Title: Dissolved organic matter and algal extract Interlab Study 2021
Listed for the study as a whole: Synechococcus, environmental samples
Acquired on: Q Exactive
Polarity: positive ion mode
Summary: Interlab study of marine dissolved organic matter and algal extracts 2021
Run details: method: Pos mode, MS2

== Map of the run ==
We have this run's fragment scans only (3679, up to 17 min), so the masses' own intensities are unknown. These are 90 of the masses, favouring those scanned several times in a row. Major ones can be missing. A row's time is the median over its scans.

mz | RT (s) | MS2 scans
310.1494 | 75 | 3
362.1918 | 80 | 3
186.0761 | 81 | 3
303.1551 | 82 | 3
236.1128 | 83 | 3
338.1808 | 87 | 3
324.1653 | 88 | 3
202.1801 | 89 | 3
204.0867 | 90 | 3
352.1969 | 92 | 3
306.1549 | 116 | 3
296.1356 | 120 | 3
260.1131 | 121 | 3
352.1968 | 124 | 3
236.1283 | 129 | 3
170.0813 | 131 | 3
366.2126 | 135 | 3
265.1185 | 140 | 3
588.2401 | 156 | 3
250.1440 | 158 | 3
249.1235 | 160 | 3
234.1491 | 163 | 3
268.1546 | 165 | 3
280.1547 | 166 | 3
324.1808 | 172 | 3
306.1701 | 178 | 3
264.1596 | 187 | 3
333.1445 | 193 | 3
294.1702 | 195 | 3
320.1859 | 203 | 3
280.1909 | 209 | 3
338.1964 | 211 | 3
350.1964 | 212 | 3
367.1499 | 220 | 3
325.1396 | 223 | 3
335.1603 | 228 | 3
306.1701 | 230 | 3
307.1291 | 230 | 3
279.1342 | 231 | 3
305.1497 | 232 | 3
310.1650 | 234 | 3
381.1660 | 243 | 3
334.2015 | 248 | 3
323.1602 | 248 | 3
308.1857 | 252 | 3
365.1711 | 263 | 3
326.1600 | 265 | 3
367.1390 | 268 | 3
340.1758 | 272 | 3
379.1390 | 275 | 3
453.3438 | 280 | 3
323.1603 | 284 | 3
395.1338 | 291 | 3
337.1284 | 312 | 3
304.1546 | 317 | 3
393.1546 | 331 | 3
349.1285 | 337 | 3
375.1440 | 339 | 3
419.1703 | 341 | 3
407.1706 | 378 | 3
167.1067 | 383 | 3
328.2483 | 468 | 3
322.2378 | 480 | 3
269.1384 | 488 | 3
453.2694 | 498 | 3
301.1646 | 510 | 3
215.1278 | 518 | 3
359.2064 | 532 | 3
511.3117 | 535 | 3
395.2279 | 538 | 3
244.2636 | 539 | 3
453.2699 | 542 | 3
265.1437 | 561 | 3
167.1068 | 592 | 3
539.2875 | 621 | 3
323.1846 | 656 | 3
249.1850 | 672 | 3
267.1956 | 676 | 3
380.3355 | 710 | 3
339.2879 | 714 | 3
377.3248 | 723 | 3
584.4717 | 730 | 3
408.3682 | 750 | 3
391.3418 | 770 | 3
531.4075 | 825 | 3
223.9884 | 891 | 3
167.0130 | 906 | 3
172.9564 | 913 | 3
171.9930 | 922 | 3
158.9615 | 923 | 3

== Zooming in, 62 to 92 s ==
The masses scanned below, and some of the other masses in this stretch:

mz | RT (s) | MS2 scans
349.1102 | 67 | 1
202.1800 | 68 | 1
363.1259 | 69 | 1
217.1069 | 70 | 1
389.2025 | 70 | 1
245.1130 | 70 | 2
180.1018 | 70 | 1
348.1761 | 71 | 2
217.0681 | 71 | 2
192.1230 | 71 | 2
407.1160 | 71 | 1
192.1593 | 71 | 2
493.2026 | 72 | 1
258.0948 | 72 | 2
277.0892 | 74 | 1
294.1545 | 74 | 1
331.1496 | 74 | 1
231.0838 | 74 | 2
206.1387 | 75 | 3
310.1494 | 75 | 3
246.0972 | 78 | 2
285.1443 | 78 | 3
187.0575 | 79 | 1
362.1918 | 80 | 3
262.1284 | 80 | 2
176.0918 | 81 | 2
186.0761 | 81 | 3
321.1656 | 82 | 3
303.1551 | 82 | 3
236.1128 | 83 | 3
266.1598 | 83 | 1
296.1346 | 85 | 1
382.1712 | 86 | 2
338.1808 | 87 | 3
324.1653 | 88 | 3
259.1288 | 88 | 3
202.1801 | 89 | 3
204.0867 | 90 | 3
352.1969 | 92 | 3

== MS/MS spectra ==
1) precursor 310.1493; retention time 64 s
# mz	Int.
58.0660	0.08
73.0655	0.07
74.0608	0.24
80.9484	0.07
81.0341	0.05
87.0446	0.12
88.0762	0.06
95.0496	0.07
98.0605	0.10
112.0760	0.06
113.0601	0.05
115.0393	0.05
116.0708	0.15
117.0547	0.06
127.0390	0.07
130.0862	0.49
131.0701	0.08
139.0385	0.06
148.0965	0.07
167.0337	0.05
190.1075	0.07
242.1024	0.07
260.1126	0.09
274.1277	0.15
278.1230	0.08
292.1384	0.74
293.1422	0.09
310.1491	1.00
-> C12H24NO8+; most likely C12H23NO8 as [M+H]+. No structure assigned. (p = 0.98).
Fragment ions:
  58.0660 C3H8N+
  73.0655 C4H9O+
  74.0608 C3H8NO+
  81.0341 C5H5O+
  87.0446 C4H7O2+
  88.0762 C4H10NO+
  95.0496 C6H7O+
  98.0605 C5H8NO+
  112.0760 C6H10NO+
  113.0601 C6H9O2+
  115.0393 C5H7O3+
  116.0708 C5H10NO2+
  117.0547 C5H9O3+
  127.0390 C6H7O3+
  130.0862 C6H12NO2+
  131.0701 C6H11O3+
  139.0385 C7H7O3+
  148.0965 C6H14NO3+
  167.0337 C8H7O4+
  190.1075 C8H16NO4+
  242.1024 C11H16NO5+
  260.1126 C11H18NO6+
  310.1491 C12H24NO8+ precursor

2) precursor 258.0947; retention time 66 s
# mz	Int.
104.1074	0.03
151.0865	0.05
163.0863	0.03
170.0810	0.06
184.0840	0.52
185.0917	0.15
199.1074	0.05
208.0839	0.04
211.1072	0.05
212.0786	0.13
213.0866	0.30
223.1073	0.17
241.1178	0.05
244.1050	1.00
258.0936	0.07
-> Best ion formula, uncertain: C9H17NNaO6+. This ion alone may not settle the call. Some main peaks are unassigned, so the spectrum may be mixed.

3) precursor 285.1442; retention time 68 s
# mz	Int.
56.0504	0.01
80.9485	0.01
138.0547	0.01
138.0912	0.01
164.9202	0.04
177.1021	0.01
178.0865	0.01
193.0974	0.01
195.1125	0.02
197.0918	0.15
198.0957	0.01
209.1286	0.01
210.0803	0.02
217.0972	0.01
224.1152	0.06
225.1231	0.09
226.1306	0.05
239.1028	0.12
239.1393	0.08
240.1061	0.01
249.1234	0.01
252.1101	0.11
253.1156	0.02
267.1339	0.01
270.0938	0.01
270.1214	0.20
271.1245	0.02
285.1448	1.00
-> [M+H]+ of C13H20N2O5, probably Palythene, CC=CNC1=C(OC)C(=NCC(=O)O)CC(O)(CO)C1. (p = 0.75).
Structure candidates for C13H20N2O5 [M+H]+, most likely first:
  Palythene, CC=CNC1=C(OC)C(=NCC(=O)O)CC(O)(CO)C1 75%
  other 25%
Fragment ions:
  56.0504 C3H6N+
  138.0547 C7H8NO2+
  195.1125 C10H15N2O2+ loss of C3H6O3
  197.0918 C9H13N2O3+ loss of C4H8O2
  239.1028 C11H15N2O4+ loss of C2H6O
  239.1393 C12H19N2O3+ loss of CH2O2
  249.1234 C13H17N2O3+ loss of 2 H2O
  270.1214 C12H18N2O5+•
  285.1448 C13H21N2O5+ precursor

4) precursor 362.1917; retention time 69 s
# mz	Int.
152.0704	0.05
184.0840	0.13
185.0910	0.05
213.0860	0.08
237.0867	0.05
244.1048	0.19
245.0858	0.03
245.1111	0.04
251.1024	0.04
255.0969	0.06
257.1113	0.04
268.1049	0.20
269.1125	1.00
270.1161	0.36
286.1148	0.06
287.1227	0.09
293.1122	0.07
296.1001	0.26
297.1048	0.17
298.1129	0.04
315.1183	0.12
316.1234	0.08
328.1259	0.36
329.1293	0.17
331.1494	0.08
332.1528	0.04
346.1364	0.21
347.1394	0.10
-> Likely calcium adduct ion: CaC15H34N2O3S+. (p = 0.67)

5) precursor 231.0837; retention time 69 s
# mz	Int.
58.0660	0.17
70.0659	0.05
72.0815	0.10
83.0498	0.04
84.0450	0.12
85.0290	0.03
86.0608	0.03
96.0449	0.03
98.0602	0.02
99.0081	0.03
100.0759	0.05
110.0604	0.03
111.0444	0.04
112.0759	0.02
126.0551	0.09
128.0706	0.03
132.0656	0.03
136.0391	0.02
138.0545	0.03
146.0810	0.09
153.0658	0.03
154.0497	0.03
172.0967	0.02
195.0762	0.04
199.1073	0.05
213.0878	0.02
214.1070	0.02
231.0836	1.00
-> Small ions: 126.0551 C6H8NO2+, 112.0759 C6H10NO+, 110.0604 C6H8NO+, 100.0759 C5H10NO+, 98.0602 C5H8NO+.

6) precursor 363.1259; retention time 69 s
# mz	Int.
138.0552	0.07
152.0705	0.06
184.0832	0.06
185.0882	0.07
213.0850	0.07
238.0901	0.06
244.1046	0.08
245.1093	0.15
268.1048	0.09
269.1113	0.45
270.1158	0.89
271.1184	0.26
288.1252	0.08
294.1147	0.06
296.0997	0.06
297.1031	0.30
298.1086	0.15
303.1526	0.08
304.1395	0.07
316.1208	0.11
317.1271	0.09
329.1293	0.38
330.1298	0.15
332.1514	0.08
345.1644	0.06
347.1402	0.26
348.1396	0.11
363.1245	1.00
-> Small ions: 138.0552 C7H8NO2+.

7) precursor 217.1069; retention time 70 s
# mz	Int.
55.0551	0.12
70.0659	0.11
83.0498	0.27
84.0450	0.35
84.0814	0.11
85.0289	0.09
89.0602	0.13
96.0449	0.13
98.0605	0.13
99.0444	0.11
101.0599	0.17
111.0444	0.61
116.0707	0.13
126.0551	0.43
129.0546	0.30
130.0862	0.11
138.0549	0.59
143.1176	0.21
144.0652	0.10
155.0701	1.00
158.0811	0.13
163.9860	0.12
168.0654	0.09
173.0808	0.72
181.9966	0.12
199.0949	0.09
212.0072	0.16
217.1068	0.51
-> Neutral losses: C6H10O5 to 55.0551. Small ions: 111.0444 C6H7O2+, 101.0599 C5H9O2+, 99.0444 C5H7O2+, 98.0605 C5H8NO+, 96.0449 C5H6NO+, 89.0602 C4H9O2+, 85.0289 C4H5O2+, 84.0814 C5H10N+, 84.0450 C4H6NO+, 83.0498 C5H7O+, 70.0659 C4H8N+, 55.0551 C4H7+. Often a marker: 84.0450 (glutamate or glutamine fragment); isomers are possible.

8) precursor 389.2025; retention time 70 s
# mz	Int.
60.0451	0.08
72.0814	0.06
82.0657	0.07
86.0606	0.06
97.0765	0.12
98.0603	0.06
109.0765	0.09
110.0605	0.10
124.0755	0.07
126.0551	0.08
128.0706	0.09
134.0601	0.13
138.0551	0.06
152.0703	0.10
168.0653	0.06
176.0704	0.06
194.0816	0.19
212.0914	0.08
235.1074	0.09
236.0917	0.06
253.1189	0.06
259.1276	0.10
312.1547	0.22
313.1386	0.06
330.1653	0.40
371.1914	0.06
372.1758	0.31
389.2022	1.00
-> Neutral losses: NH3 to 372.1758. Small ions: 126.0551 C6H8NO2+, 110.0605 C6H8NO+, 109.0765 C6H9N2+, 98.0603 C5H8NO+, 97.0765 C5H9N2+, 86.0606 C4H8NO+, 82.0657 C5H8N+, 72.0814 C4H10N+, 60.0451 C2H6NO+.

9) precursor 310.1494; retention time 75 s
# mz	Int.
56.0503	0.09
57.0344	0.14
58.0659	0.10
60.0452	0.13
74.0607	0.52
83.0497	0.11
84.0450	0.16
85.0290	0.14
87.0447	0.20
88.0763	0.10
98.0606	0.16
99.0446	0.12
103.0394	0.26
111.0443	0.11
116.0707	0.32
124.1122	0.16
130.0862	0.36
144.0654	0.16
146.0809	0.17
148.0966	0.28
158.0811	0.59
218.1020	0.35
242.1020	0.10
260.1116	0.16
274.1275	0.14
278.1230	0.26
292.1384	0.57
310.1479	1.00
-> Neutral losses: CH4O to 278.1230, C6H10O5 to 148.0966, C6H12O6 to 130.0862. Small ions: 148.0966 C6H14NO3+, 144.0654 C6H10NO3+, 116.0707 C5H10NO2+, 111.0443 C6H7O2+, 103.0394 C4H7O3+, 99.0446 C5H7O2+, 98.0606 C5H8NO+, 88.0763 C4H10NO+, 87.0447 C4H7O2+, 85.0290 C4H5O2+, 84.0450 C4H6NO+, 83.0497 C5H7O+, 74.0607 C3H8NO+, 60.0452 C2H6NO+, 58.0659 C3H8N+, 57.0344 C3H5O+, 56.0503 C3H6N+. Often a marker: 84.0450 (glutamate or glutamine fragment); isomers are possible.

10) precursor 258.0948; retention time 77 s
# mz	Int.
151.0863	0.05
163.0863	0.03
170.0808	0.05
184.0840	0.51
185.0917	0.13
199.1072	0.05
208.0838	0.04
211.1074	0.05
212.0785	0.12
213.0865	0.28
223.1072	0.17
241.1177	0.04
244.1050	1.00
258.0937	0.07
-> Composition C9H17NNaO6+; not identified further. This ion alone may not settle the call. Some main peaks are unassigned, so the spectrum may be mixed.

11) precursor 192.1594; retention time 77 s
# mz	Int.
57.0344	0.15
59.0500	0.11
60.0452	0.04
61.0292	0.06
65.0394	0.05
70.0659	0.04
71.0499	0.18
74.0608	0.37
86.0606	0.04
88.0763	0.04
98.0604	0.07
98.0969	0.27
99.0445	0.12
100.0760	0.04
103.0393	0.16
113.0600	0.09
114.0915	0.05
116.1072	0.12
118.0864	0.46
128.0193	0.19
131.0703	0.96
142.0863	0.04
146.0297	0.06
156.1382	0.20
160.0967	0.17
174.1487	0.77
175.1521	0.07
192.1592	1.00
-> C9H22NO3+; most likely C9H21NO3 as [M+H]+. No structure assigned. (p = 0.95).
Fragment ions:
  57.0344 C3H5O+
  59.0500 C3H7O+
  60.0452 C2H6NO+
  61.0292 C2H5O2+
  65.0394 C5H5+
  71.0499 C4H7O+
  74.0608 C3H8NO+
  86.0606 C4H8NO+
  88.0763 C4H10NO+
  98.0604 C5H8NO+
  98.0969 C6H12N+
  99.0445 C5H7O2+
  100.0760 C5H10NO+
  103.0393 C4H7O3+
  114.0915 C6H12NO+
  116.1072 C6H14NO+ loss of C3H8O2
  118.0864 C5H12NO2+ loss of C4H10O
  156.1382 C9H18NO+ loss of 2 H2O
  174.1487 C9H20NO2+ loss of H2O
  192.1592 C9H22NO3+ precursor

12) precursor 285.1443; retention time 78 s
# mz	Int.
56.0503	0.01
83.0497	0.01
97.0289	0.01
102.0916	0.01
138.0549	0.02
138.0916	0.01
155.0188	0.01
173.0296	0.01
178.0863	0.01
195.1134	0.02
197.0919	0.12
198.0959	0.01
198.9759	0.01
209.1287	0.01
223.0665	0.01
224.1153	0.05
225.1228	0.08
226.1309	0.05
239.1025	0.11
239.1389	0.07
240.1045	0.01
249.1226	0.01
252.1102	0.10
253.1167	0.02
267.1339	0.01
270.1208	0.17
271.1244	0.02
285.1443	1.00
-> [M+H]+ of C13H20N2O5, probably Palythene, CC=CNC1=C(OC)C(=NCC(=O)O)CC(O)(CO)C1. (p = 0.75).
Structure candidates for C13H20N2O5 [M+H]+, most likely first:
  Palythene, CC=CNC1=C(OC)C(=NCC(=O)O)CC(O)(CO)C1 75%
  other 25%
Fragment ions:
  56.0503 C3H6N+
  83.0497 C5H7O+
  97.0289 C5H5O2+
  102.0916 C5H12NO+
  138.0549 C7H8NO2+
  138.0916 C8H12NO+
  195.1134 C10H15N2O2+ loss of C3H6O3
  197.0919 C9H13N2O3+ loss of C4H8O2
  209.1287 C11H17N2O2+ loss of C2H4O3
  224.1153 C11H16N2O3+•
  239.1025 C11H15N2O4+ loss of C2H6O
  239.1389 C12H19N2O3+ loss of CH2O2
  267.1339 C13H19N2O4+ loss of H2O
  270.1208 C12H18N2O5+•
  285.1443 C13H21N2O5+ precursor

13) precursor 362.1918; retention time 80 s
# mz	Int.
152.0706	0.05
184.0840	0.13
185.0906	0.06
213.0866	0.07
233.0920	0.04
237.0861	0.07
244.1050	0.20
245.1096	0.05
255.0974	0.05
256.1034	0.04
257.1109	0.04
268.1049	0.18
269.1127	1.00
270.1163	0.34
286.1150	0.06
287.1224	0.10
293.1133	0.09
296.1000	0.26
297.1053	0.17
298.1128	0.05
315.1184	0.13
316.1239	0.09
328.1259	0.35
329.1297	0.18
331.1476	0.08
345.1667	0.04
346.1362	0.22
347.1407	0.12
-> Likely calcium adduct ion: CaC15H34N2O3S+. (p = 0.67)

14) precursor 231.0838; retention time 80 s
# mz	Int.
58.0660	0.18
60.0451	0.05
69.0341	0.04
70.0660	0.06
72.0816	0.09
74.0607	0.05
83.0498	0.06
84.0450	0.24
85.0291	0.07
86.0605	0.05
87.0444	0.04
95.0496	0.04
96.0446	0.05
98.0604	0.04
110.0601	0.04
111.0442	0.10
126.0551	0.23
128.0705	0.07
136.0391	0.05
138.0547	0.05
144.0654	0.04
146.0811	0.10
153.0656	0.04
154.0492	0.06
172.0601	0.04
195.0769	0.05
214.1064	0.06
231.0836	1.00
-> Small ions: 126.0551 C6H8NO2+, 98.0604 C5H8NO+, 96.0446 C5H6NO+, 95.0496 C6H7O+, 87.0444 C4H7O2+, 86.0605 C4H8NO+, 69.0341 C4H5O+.

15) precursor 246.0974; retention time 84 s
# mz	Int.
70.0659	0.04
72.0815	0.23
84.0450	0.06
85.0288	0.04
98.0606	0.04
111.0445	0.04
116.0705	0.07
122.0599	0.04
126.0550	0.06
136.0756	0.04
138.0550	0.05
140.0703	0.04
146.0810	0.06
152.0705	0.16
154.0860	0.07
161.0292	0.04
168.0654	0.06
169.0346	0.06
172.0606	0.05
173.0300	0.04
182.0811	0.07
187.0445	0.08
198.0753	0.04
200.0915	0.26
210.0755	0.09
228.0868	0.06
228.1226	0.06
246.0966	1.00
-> C10H16NO6+; most likely C10H15NO6 as [M+H]+. No structure assigned. (p = 0.87).
Structure candidates for C10H15NO6 [M+H]+, most likely first:
  Mycosporine glycine, COC1=C(NCC(=O)O)CC(O)(CO)CC1=O 27%
  O=C(O)CCC(C(=O)O)N1CCCC1C(=O)O 3%
  other 70%
Fragment ions:
  70.0659 C4H8N+
  72.0815 C4H10N+
  84.0450 C4H6NO+
  85.0288 C4H5O2+
  98.0606 C5H8NO+
  111.0445 C6H7O2+
  116.0705 C5H10NO2+
  122.0599 C7H8NO+
  126.0550 C6H8NO2+
  136.0756 C8H10NO+
  138.0550 C7H8NO2+
  140.0703 C7H10NO2+
  146.0810 C6H12NO3+
  152.0705 C8H10NO2+ loss of C2H6O4
  154.0860 C8H12NO2+ loss of C2H4O4
  168.0654 C8H10NO3+ loss of C2H6O3
  172.0606 C7H10NO4+ loss of C3H6O2
  182.0811 C9H12NO3+ loss of CH2O2 + H2O
  200.0915 C9H14NO4+ loss of CH2O2
  228.0868 C10H14NO5+ loss of H2O
  246.0966 C10H16NO6+ precursor

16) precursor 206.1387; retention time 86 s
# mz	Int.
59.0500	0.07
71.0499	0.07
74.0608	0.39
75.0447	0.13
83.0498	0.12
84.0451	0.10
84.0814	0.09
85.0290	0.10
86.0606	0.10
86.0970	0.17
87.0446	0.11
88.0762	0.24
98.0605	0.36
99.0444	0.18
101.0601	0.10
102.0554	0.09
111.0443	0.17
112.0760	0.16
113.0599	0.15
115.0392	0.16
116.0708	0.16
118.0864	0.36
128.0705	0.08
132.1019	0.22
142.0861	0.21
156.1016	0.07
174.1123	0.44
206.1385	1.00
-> C9H20NO4+; most likely C9H19NO4 as [M+H]+. No structure assigned. (p = 0.73).
Fragment ions:
  59.0500 C3H7O+
  71.0499 C4H7O+
  74.0608 C3H8NO+
  75.0447 C3H7O2+
  83.0498 C5H7O+
  84.0451 C4H6NO+
  84.0814 C5H10N+
  85.0290 C4H5O2+
  86.0606 C4H8NO+
  86.0970 C5H12N+
  87.0446 C4H7O2+
  88.0762 C4H10NO+
  98.0605 C5H8NO+
  99.0444 C5H7O2+
  101.0601 C5H9O2+
  102.0554 C4H8NO2+
  111.0443 C6H7O2+
  112.0760 C6H10NO+
  113.0599 C6H9O2+
  116.0708 C5H10NO2+ loss of C4H10O2
  118.0864 C5H12NO2+ loss of C4H8O2
  128.0705 C6H10NO2+
  132.1019 C6H14NO2+ loss of C3H6O2
  142.0861 C7H12NO2+
  156.1016 C8H14NO2+
  174.1123 C8H16NO3+ loss of CH4O
  206.1385 C9H20NO4+ precursor

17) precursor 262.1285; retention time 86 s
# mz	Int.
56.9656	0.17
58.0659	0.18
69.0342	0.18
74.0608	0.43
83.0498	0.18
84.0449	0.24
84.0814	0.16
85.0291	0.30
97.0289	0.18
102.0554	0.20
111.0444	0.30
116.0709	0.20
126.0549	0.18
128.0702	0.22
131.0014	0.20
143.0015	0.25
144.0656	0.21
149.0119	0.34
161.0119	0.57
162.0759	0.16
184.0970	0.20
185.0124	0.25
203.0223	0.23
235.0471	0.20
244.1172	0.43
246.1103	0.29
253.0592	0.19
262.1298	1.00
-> Best ion formula, uncertain: C11H20NO6+. (p = 0.75).
Fragment ions:
  58.0659 C3H8N+
  69.0342 C4H5O+
  74.0608 C3H8NO+
  83.0498 C5H7O+
  84.0449 C4H6NO+
  84.0814 C5H10N+
  85.0291 C4H5O2+
  97.0289 C5H5O2+
  102.0554 C4H8NO2+
  111.0444 C6H7O2+
  116.0709 C5H10NO2+
  126.0549 C6H8NO2+
  128.0702 C6H10NO2+
  144.0656 C6H10NO3+
  162.0759 C6H12NO4+
  184.0970 C9H14NO3+ loss of C2H6O3
  262.1298 C11H20NO6+ precursor

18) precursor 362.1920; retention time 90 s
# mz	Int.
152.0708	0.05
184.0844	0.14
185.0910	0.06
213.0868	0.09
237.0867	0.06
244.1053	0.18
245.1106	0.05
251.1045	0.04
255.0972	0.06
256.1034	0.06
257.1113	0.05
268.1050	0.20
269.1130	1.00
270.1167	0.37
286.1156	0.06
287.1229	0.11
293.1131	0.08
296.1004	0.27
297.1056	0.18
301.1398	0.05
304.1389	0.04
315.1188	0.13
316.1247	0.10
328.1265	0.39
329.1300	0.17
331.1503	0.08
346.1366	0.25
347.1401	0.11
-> Likely calcium adduct ion: CaC15H34N2O3S+. (p = 0.67)

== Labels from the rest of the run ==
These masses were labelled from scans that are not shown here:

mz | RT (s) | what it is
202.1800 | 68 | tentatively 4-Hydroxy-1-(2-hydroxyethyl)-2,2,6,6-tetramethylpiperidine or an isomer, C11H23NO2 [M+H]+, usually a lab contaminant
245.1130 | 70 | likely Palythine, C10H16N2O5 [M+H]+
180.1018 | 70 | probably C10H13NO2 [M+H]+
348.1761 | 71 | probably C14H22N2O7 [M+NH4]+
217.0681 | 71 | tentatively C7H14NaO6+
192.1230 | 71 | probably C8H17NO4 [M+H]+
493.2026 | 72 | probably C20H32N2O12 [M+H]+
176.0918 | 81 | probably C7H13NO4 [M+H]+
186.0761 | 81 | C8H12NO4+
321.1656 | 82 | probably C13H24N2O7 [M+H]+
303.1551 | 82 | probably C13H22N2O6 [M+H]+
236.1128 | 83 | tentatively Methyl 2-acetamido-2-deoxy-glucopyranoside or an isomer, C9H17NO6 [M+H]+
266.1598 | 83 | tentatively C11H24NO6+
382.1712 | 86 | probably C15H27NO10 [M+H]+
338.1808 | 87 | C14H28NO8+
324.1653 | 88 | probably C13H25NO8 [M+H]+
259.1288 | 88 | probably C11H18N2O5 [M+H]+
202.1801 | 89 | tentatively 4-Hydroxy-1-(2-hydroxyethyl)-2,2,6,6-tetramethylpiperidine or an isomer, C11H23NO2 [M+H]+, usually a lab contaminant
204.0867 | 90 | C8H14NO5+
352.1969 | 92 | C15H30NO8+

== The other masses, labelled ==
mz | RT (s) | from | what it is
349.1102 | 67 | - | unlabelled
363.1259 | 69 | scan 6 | unlabelled
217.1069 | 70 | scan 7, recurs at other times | unlabelled (perhaps background, or a peak's tail)
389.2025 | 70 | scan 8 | unlabelled
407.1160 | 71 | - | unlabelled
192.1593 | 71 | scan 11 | probably C9H21NO3 [M+H]+
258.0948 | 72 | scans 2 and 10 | tentatively C9H17NNaO6+ (the spectrum may be mixed)
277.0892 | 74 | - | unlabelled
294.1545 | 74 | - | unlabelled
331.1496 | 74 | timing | probably [M+H]+ of the molecule that gives 348.1761 (C14H22N2O7)
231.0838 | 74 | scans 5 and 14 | unlabelled
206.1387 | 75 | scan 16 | probably C9H19NO4 [M+H]+
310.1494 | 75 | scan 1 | probably C12H23NO8 [M+H]+
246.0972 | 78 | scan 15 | probably C10H15NO6 [M+H]+
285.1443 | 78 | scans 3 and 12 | likely Palythene, C13H20N2O5 [M+H]+
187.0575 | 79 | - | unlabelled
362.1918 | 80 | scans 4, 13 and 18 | probably a calcium adduct ion
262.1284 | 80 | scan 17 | tentatively C11H20NO6+
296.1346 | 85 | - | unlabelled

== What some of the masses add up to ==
- At 71 s, 2 masses probably come from one molecule, C14H22N2O7: 348.1761 [M+NH4]+ and 331.1496 [M+H]+.